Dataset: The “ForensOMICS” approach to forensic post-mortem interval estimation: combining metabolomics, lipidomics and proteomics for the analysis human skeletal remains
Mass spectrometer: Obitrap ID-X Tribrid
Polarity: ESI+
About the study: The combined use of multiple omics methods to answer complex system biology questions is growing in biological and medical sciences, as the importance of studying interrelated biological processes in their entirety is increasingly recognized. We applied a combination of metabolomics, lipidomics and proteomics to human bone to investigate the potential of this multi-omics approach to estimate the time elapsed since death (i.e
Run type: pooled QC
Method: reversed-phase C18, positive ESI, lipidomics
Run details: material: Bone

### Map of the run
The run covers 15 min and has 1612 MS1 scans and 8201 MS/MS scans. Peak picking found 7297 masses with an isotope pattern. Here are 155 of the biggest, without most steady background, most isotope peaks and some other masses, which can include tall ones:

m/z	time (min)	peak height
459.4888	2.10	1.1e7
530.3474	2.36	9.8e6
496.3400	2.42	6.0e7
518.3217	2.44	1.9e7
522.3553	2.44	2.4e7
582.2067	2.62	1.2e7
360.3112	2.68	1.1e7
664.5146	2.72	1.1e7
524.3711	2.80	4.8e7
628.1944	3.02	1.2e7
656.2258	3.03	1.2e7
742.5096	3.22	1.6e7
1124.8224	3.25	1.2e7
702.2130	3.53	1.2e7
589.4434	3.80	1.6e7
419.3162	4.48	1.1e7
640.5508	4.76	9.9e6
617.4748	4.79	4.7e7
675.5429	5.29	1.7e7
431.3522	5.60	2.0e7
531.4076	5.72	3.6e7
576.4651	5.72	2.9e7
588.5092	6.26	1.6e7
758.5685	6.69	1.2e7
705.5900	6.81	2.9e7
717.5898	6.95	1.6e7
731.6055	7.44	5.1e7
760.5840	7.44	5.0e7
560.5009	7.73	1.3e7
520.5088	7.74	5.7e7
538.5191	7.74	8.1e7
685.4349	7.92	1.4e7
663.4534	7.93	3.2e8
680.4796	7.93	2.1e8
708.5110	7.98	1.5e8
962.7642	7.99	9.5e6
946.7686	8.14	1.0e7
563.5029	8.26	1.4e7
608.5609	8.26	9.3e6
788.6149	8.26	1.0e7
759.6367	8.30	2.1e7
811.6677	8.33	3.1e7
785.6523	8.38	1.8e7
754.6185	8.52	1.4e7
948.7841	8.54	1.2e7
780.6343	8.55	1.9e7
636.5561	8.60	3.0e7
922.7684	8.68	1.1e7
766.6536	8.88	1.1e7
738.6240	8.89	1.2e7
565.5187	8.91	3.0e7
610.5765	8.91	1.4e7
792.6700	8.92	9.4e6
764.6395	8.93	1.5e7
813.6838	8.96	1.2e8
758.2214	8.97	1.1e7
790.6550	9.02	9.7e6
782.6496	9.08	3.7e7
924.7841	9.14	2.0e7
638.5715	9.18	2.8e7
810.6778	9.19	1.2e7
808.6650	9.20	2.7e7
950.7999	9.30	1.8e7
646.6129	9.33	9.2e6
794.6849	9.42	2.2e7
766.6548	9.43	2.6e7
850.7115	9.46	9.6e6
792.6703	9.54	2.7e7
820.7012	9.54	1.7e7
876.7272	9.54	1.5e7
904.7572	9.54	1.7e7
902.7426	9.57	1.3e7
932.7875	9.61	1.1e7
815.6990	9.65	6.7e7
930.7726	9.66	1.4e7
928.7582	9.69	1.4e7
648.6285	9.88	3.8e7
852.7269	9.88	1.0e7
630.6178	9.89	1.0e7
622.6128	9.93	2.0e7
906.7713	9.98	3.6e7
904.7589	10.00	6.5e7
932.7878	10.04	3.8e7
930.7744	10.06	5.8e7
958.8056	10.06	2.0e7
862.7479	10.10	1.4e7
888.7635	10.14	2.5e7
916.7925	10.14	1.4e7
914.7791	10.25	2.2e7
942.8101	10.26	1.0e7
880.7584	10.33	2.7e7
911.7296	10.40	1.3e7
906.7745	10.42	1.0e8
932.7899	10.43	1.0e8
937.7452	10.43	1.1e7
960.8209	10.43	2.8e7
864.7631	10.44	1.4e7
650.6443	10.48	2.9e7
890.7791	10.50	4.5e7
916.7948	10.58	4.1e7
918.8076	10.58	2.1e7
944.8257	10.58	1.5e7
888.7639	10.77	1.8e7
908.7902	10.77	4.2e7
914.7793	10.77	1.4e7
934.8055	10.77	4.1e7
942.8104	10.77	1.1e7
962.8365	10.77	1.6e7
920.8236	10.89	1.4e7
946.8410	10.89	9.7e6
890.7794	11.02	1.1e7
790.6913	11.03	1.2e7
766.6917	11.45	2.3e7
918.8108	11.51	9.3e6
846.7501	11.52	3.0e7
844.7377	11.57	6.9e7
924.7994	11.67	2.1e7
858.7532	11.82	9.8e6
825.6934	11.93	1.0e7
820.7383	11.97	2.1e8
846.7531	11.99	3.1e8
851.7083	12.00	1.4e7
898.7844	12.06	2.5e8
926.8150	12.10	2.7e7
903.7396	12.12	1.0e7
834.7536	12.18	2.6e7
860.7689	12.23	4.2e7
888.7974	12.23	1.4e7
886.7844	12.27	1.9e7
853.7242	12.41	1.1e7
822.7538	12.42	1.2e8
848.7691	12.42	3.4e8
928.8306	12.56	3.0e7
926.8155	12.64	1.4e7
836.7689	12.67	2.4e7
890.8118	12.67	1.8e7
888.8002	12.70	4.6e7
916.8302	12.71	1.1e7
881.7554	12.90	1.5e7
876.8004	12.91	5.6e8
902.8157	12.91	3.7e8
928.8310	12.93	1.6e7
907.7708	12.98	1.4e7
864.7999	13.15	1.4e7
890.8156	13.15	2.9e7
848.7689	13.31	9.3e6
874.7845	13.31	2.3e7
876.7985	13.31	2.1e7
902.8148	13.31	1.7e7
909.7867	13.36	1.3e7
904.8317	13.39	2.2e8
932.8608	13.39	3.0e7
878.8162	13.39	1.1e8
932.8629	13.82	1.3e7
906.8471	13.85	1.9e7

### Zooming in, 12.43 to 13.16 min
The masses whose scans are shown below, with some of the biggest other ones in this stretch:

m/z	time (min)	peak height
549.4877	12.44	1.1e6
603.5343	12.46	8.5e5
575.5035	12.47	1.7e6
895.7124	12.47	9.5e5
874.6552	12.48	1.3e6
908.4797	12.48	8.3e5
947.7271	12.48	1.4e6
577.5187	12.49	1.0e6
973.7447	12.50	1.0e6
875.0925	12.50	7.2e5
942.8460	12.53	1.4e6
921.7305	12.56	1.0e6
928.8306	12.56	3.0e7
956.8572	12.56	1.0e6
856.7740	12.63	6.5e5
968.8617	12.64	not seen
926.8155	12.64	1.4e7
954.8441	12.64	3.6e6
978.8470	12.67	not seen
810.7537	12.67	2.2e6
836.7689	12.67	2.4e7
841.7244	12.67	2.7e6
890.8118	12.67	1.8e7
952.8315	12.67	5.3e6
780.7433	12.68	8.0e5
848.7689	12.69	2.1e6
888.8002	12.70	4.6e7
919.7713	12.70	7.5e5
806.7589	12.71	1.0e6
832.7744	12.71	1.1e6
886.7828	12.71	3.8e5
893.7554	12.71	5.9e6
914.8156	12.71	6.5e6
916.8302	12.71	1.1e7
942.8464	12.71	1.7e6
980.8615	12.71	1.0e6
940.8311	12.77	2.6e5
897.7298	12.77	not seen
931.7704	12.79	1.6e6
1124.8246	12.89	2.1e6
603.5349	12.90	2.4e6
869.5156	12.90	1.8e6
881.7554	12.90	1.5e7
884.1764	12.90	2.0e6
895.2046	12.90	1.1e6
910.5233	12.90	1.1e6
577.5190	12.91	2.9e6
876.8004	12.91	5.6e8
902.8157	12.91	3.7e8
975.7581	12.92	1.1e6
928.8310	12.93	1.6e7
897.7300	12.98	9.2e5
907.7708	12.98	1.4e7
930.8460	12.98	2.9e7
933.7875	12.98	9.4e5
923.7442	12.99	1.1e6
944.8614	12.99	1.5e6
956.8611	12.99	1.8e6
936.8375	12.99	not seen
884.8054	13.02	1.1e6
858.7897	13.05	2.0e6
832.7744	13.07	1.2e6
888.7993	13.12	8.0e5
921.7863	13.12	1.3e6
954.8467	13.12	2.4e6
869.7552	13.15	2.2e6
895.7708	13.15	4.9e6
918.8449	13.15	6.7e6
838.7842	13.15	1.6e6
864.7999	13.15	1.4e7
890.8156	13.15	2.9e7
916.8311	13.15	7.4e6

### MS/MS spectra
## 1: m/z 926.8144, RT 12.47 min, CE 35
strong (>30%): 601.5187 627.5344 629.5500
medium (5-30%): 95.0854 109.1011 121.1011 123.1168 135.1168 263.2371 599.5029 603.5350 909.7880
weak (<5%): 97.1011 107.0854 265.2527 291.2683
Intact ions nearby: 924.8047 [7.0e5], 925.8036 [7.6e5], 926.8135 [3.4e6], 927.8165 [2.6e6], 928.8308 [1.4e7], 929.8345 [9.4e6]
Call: [M+NH4]+ of TG 56:5, C59H104O6 (rule-based lipid annotation). Sum composition; the individual chains are not resolved.

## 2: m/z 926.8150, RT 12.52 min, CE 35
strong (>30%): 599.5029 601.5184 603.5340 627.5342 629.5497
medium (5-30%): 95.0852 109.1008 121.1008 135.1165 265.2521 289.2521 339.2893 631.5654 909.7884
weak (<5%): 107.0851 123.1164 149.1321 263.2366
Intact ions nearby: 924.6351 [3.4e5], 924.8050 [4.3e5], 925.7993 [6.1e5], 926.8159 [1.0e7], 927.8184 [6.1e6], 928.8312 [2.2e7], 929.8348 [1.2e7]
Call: triacylglycerol; TG 56:5; C59H104O6; [M+NH4]+. Sum composition; the individual chains are not resolved.

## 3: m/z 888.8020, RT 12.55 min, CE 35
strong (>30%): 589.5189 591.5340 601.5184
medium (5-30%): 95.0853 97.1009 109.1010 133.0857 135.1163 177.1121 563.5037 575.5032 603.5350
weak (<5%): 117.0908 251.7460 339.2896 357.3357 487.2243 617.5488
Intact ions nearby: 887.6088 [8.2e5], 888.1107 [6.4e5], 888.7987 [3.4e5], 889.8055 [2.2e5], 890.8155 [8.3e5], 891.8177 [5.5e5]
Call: [M+NH4]+ of TG 53:3, C56H102O6 (rule-based lipid annotation). Only the total of carbons and double bonds is known.

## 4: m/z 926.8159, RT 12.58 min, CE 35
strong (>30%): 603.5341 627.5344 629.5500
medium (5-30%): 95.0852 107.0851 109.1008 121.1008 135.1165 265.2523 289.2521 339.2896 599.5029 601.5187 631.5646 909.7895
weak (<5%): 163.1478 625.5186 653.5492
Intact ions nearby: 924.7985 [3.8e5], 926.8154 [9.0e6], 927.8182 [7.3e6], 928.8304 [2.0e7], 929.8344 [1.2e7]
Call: Lipid: TG 56:5 (C59H104O6, [M+NH4]+).

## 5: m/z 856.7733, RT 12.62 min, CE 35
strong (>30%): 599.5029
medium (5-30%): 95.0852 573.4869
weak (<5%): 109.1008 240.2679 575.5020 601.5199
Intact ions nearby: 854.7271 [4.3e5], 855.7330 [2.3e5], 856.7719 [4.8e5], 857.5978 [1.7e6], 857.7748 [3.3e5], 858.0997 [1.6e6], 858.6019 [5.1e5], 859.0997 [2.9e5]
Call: Likely formula C55H98O5 ([M+NH4]+, ion C55H102NO5+). Estimated probability 0.95.

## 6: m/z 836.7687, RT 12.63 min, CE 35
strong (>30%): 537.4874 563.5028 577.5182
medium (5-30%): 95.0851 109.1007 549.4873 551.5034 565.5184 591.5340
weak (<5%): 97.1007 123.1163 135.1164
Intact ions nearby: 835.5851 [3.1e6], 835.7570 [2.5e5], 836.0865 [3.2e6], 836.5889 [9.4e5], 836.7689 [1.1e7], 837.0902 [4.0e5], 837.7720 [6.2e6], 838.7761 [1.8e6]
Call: Level 3: TG 49:1 | C52H98O6 | [M+NH4]+. Sum composition; the individual chains are not resolved.

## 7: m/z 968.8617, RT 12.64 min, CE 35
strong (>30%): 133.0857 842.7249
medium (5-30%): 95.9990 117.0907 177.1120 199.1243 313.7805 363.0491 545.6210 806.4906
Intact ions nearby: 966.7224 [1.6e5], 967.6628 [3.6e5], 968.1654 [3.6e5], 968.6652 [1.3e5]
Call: The ion is C62H114NO6+. Estimated probability 0.95.

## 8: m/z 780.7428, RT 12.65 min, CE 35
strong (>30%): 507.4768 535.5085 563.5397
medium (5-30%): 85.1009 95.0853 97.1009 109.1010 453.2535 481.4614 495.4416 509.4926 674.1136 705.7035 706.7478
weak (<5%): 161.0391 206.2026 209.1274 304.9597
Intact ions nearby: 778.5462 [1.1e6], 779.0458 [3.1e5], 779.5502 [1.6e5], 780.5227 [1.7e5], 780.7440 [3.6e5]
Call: Likely formula C49H94O5 ([M+NH4]+, ion C49H98NO5+). Estimated probability 0.96. Likely class: Glycerolipids.

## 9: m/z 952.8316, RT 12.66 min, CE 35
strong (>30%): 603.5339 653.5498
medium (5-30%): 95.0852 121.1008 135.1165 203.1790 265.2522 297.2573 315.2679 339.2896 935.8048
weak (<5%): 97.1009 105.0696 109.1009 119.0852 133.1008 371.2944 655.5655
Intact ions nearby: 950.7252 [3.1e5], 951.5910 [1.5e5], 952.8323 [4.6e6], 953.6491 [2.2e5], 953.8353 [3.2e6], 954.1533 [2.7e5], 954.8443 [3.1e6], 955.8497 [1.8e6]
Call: triacylglycerol; TG 58:6; C61H106O6; [M+NH4]+.

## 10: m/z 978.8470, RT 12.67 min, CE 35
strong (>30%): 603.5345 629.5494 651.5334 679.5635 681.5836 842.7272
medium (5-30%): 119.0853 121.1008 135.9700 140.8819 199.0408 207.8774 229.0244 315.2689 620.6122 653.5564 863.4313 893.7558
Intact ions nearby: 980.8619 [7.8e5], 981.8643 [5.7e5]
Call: The ion is C63H112NO6+. Estimated probability 1.00. Likely class: Glycerolipids.

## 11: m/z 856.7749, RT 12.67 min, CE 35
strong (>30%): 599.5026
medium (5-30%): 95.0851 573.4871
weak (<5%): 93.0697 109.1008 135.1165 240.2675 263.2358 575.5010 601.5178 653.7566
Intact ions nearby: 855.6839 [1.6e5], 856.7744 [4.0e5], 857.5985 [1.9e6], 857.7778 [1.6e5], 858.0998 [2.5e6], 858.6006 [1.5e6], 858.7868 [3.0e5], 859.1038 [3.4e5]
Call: Likely formula C55H98O5 ([M+NH4]+, ion C55H102NO5+). Estimated probability 0.94.

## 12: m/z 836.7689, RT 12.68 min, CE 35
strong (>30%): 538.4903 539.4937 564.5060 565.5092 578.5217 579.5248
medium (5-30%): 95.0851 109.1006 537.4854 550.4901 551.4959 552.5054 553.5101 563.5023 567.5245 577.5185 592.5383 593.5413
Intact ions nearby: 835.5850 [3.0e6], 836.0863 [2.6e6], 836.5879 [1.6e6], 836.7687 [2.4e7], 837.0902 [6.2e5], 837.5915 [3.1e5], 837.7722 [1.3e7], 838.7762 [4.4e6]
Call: Level 3: TG 49:1 | C52H98O6 | [M+NH4]+. Sum composition; the individual chains are not resolved.

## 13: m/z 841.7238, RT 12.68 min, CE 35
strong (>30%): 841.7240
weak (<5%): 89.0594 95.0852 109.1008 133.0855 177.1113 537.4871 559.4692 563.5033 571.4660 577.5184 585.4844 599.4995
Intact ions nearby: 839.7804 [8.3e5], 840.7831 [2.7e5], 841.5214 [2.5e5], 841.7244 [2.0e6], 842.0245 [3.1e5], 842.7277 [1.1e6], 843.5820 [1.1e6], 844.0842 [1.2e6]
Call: Appears at about the same time as scan 6, and the two masses fit one molecule, C52H98O6, as [M+NH4]+ there and [M+Na]+ here. So this ion is probably C52H98NaO6+.

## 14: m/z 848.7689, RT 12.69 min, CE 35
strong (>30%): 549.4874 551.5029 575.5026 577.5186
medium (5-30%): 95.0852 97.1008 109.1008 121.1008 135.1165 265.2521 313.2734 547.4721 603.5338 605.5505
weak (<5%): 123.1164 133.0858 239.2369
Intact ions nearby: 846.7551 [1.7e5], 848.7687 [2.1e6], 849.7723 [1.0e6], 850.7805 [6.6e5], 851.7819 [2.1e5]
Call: triacylglycerol; TG 50:2; C53H98O6; [M+NH4]+.

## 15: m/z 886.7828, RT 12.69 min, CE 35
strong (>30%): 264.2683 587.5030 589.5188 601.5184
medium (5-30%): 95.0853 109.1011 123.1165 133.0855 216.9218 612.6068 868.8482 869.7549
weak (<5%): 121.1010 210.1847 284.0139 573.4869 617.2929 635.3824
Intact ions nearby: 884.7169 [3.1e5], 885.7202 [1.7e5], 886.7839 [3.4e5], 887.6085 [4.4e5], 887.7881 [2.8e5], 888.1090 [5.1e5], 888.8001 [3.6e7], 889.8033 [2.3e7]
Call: The ion is C56H104NO6+. Estimated probability 0.99.

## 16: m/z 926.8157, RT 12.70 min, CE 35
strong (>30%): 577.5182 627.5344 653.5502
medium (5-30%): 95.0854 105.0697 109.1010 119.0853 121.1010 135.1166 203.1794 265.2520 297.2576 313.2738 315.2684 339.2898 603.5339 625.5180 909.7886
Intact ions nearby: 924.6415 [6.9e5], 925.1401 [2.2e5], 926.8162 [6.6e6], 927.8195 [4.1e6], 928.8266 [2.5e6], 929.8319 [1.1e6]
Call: Level 3: TG 56:5 | C59H104O6 | [M+NH4]+. Sum composition; the individual chains are not resolved.

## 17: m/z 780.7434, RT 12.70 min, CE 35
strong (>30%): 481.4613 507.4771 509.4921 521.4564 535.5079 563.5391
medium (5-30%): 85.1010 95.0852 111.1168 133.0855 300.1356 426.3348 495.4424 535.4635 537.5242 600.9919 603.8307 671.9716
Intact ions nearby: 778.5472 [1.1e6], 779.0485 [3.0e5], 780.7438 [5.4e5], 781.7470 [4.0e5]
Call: Likely formula C49H94O5 ([M+NH4]+, ion C49H98NO5+). Estimated probability 0.98.

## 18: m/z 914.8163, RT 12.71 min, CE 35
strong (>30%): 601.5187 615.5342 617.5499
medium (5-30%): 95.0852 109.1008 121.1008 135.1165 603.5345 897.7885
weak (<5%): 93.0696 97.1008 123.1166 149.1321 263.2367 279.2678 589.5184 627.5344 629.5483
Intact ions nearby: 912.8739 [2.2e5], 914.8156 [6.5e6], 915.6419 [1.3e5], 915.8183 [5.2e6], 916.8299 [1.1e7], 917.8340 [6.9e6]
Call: Lipid: TG 55:4 (C58H104O6, [M+NH4]+).

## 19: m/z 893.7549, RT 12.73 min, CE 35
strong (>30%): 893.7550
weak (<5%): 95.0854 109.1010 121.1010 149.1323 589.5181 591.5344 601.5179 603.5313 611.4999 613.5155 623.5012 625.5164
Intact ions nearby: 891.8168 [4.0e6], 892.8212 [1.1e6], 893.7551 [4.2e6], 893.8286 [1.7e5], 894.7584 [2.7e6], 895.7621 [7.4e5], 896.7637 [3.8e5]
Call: Appears at about the same time as scan 3, and the two masses fit one molecule, C56H102O6, as [M+NH4]+ there and [M+Na]+ here. So this ion is probably C56H102NaO6+.

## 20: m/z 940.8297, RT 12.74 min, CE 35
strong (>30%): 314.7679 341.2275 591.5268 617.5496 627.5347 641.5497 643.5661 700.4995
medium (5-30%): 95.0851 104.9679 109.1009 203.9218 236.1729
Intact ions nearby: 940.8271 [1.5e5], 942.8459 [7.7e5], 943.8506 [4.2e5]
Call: triacylglycerol; TG 57:5; C60H106O6; [M+NH4]+.

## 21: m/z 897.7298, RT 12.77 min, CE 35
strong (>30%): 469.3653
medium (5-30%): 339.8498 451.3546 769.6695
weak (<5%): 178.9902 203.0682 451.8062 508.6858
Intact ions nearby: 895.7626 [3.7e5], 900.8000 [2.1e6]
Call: Best ion formula, uncertain: C55H102KO6+.

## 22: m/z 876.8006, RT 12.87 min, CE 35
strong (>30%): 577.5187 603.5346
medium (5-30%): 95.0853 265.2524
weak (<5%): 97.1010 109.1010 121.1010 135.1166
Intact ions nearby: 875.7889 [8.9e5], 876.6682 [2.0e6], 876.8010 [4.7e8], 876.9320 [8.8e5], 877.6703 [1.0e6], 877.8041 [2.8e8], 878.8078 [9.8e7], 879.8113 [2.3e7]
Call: Lipid: TG 52:2 (C55H102O6, [M+NH4]+). Sum composition; the individual chains are not resolved.

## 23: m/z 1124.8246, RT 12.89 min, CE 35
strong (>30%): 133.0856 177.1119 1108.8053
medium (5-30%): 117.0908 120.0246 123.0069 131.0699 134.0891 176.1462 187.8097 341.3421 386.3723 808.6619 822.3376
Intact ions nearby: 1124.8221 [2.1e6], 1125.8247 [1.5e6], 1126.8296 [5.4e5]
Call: Tentatively CCCCCCCCCCCCCCCCCCOCCOCCOCCOCCOCCOCCOCCOCCOCCOCCOCCOCCOCCOCCOCCOCCOCCOCCOCCO or a related isomer (C56H114O20, [M+NH4]+). Estimated probability 0.52.
Possible structures for C56H114O20 [M+NH4]+ (probability):
  CCCCCCCCCCCCCCCCCCOCCOCCOCCOCCOCCOCCOCCOCCOCCOCCOCCOCCOCCOCCOCCOCCOCCOCCOCCO: 33%
  not listed: 67%

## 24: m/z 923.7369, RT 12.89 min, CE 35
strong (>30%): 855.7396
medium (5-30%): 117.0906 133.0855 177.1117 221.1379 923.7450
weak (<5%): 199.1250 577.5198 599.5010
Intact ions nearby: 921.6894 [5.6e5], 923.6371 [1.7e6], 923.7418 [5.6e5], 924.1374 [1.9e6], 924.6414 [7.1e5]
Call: Small ions: 117.0906 C6H13O2+. The spectrum may be mixed.

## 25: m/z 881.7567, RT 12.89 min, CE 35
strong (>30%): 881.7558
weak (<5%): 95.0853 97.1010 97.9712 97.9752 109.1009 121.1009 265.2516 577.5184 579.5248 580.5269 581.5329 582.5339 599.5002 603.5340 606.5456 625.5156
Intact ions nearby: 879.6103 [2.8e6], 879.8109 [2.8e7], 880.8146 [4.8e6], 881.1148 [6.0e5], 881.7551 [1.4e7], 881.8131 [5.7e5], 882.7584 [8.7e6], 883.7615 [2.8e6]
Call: Comes out with scan 22, and the two masses fit one molecule, C55H102O6, as [M+NH4]+ there and [M+Na]+ here. That would make the ion C55H102NaO6+.

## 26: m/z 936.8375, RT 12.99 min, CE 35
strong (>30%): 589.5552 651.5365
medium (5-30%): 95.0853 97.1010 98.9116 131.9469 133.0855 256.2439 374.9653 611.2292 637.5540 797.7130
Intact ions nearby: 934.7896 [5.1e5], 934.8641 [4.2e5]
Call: Best ion formula, uncertain: C61H110NO5+.

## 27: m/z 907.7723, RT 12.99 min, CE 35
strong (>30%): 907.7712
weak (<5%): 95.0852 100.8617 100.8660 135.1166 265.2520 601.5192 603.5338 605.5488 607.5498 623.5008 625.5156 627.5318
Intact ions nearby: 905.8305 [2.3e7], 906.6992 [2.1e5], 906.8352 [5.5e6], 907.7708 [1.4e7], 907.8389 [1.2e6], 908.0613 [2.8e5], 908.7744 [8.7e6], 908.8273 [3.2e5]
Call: Best ion formula, uncertain: C57H104NaO6+.

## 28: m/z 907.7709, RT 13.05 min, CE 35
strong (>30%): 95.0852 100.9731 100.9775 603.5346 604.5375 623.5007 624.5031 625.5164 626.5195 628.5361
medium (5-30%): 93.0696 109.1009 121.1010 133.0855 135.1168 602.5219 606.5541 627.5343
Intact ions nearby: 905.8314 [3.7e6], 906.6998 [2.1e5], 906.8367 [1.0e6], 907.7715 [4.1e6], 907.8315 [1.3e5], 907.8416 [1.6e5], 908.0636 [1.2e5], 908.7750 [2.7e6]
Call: Best ion formula, uncertain: C57H104NaO6+. Estimated probability 0.90.

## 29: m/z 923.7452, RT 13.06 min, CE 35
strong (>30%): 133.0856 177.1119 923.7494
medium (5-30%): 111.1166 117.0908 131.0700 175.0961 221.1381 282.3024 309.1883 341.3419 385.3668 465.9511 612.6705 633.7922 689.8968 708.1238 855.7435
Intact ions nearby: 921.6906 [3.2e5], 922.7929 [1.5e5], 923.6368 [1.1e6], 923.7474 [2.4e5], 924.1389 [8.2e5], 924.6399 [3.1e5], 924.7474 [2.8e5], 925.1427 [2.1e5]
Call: Best ion formula, uncertain: C57H104KO6+. The spectrum may be mixed.

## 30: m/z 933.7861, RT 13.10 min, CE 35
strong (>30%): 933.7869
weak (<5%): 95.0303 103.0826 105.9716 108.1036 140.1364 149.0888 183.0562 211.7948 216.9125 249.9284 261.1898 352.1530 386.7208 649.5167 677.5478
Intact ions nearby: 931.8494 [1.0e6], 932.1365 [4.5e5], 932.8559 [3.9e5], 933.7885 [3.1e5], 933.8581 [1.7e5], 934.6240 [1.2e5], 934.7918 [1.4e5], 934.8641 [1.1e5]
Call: Best ion formula, uncertain: C61H105O6+. A better scan would help confirm this.

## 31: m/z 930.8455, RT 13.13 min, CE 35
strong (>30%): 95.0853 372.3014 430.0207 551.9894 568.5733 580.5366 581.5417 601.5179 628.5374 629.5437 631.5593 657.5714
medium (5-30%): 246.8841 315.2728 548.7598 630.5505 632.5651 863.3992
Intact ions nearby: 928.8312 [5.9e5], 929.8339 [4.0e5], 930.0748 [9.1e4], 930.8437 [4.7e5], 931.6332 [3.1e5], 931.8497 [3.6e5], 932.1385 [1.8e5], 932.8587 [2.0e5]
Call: The ion is C59H112NO6+.

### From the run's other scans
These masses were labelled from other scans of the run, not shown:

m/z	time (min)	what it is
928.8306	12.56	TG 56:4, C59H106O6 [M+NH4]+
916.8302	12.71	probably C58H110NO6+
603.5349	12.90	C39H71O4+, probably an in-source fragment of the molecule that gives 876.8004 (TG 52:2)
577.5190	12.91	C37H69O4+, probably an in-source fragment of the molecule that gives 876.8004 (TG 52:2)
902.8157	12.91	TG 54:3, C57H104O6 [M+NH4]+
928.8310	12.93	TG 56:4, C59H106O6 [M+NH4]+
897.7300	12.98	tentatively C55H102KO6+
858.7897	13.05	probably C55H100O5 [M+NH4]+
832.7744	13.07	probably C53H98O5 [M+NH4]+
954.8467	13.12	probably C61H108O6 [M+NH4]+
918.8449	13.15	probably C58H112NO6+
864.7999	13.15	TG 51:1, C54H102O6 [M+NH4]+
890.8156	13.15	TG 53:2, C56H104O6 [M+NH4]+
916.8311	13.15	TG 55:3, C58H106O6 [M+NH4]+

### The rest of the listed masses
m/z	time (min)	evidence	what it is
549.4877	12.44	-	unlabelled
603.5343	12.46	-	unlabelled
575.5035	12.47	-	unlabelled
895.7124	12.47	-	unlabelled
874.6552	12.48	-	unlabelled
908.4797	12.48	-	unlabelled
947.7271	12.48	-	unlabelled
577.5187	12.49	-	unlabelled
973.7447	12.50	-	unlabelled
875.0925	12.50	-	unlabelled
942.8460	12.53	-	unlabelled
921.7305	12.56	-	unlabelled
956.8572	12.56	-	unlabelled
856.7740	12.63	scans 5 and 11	probably C55H98O5 [M+NH4]+
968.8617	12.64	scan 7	C62H114NO6+ (not in the survey scan, so doubtful)
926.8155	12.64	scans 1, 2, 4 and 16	TG 56:5, C59H104O6 [M+NH4]+
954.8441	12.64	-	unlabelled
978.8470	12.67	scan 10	C63H112NO6+ (not in the survey scan, so doubtful)
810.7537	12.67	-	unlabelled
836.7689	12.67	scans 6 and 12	TG 49:1, C52H98O6 [M+NH4]+
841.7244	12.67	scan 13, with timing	probably [M+Na]+ of the molecule that gives 836.7689 (TG 49:1)
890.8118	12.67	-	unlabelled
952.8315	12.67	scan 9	TG 58:6, C61H106O6 [M+NH4]+
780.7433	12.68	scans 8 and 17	probably C49H94O5 [M+NH4]+
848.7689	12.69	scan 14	TG 50:2, C53H98O6 [M+NH4]+
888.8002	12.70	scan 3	TG 53:3, C56H102O6 [M+NH4]+
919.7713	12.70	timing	probably [M+Na]+ of the molecule that gives 914.8156 (TG 55:4)
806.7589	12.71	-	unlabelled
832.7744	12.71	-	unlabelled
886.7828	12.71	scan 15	C56H104NO6+
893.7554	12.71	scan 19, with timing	probably [M+Na]+ of the molecule that gives 888.8002 (TG 53:3)
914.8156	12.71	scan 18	TG 55:4, C58H104O6 [M+NH4]+
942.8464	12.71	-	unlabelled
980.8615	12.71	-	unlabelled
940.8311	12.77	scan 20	TG 57:5, C60H106O6 [M+NH4]+
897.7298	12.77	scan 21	tentatively C55H102KO6+ (not in the survey scan, so doubtful)
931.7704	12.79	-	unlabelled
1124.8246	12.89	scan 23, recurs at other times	tentatively CCCCCCCCCCCCCCCCCCOCCOCCOCCOCCOCCOCCOCCOCCOCCOCCOCCOCCOCCOCCOCCOCCOCCOCCOCCO or an isomer, C56H114O20 [M+NH4]+, usually a lab contaminant (perhaps background, or a peak's tail)
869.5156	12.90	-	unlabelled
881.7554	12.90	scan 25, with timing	probably [M+Na]+ of the molecule that gives 876.8004 (TG 52:2)
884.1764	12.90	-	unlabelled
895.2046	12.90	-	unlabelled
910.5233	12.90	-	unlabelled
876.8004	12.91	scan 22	TG 52:2, C55H102O6 [M+NH4]+
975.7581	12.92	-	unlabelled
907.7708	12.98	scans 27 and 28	tentatively C57H104NaO6+
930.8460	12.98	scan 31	probably C59H112NO6+
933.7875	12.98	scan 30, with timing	tentatively C61H105O6+, though it may just be [M+Na]+ of the molecule that gives 928.8310 (TG 56:4)
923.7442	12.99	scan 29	tentatively C57H104KO6+ (the spectrum may be mixed)
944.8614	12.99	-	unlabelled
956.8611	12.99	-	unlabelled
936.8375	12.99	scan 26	tentatively C61H110NO5+ (not in the survey scan, so doubtful)
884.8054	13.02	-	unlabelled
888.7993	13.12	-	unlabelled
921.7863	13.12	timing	probably [M+Na]+ of the molecule that gives 916.8311 (TG 55:3)
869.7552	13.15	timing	probably [M+Na]+ of the molecule that gives 864.7999 (TG 51:1)
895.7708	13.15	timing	probably [M+Na]+ of the molecule that gives 890.8156 (TG 53:2)
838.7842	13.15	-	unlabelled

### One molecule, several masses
- At 12.67 min, 2 masses probably come from one molecule, TG 49:1 (C52H98O6): 836.7689 [M+NH4]+ and 841.7244 [M+Na]+.
- At 12.70 min, 2 masses probably come from one molecule, TG 53:3 (C56H102O6): 888.8002 [M+NH4]+ and 893.7554 [M+Na]+.
- At 12.71 min, 2 masses probably come from one molecule, TG 55:4 (C58H104O6): 914.8156 [M+NH4]+ and 919.7713 [M+Na]+.
- At 12.91 min, 4 masses probably come from one molecule, TG 52:2 (C55H102O6): 876.8004 [M+NH4]+, 881.7554 [M+Na]+, 577.5190 fragment and 603.5349 fragment.
- At 13.15 min, 2 masses probably come from one molecule, TG 53:2 (C56H104O6): 890.8156 [M+NH4]+ and 895.7708 [M+Na]+.
- At 13.15 min, 2 masses probably come from one molecule, TG 51:1 (C54H102O6): 864.7999 [M+NH4]+ and 869.7552 [M+Na]+.
- At 13.15 min, 2 masses probably come from one molecule, TG 55:3 (C58H106O6): 916.8311 [M+NH4]+ and 921.7863 [M+Na]+.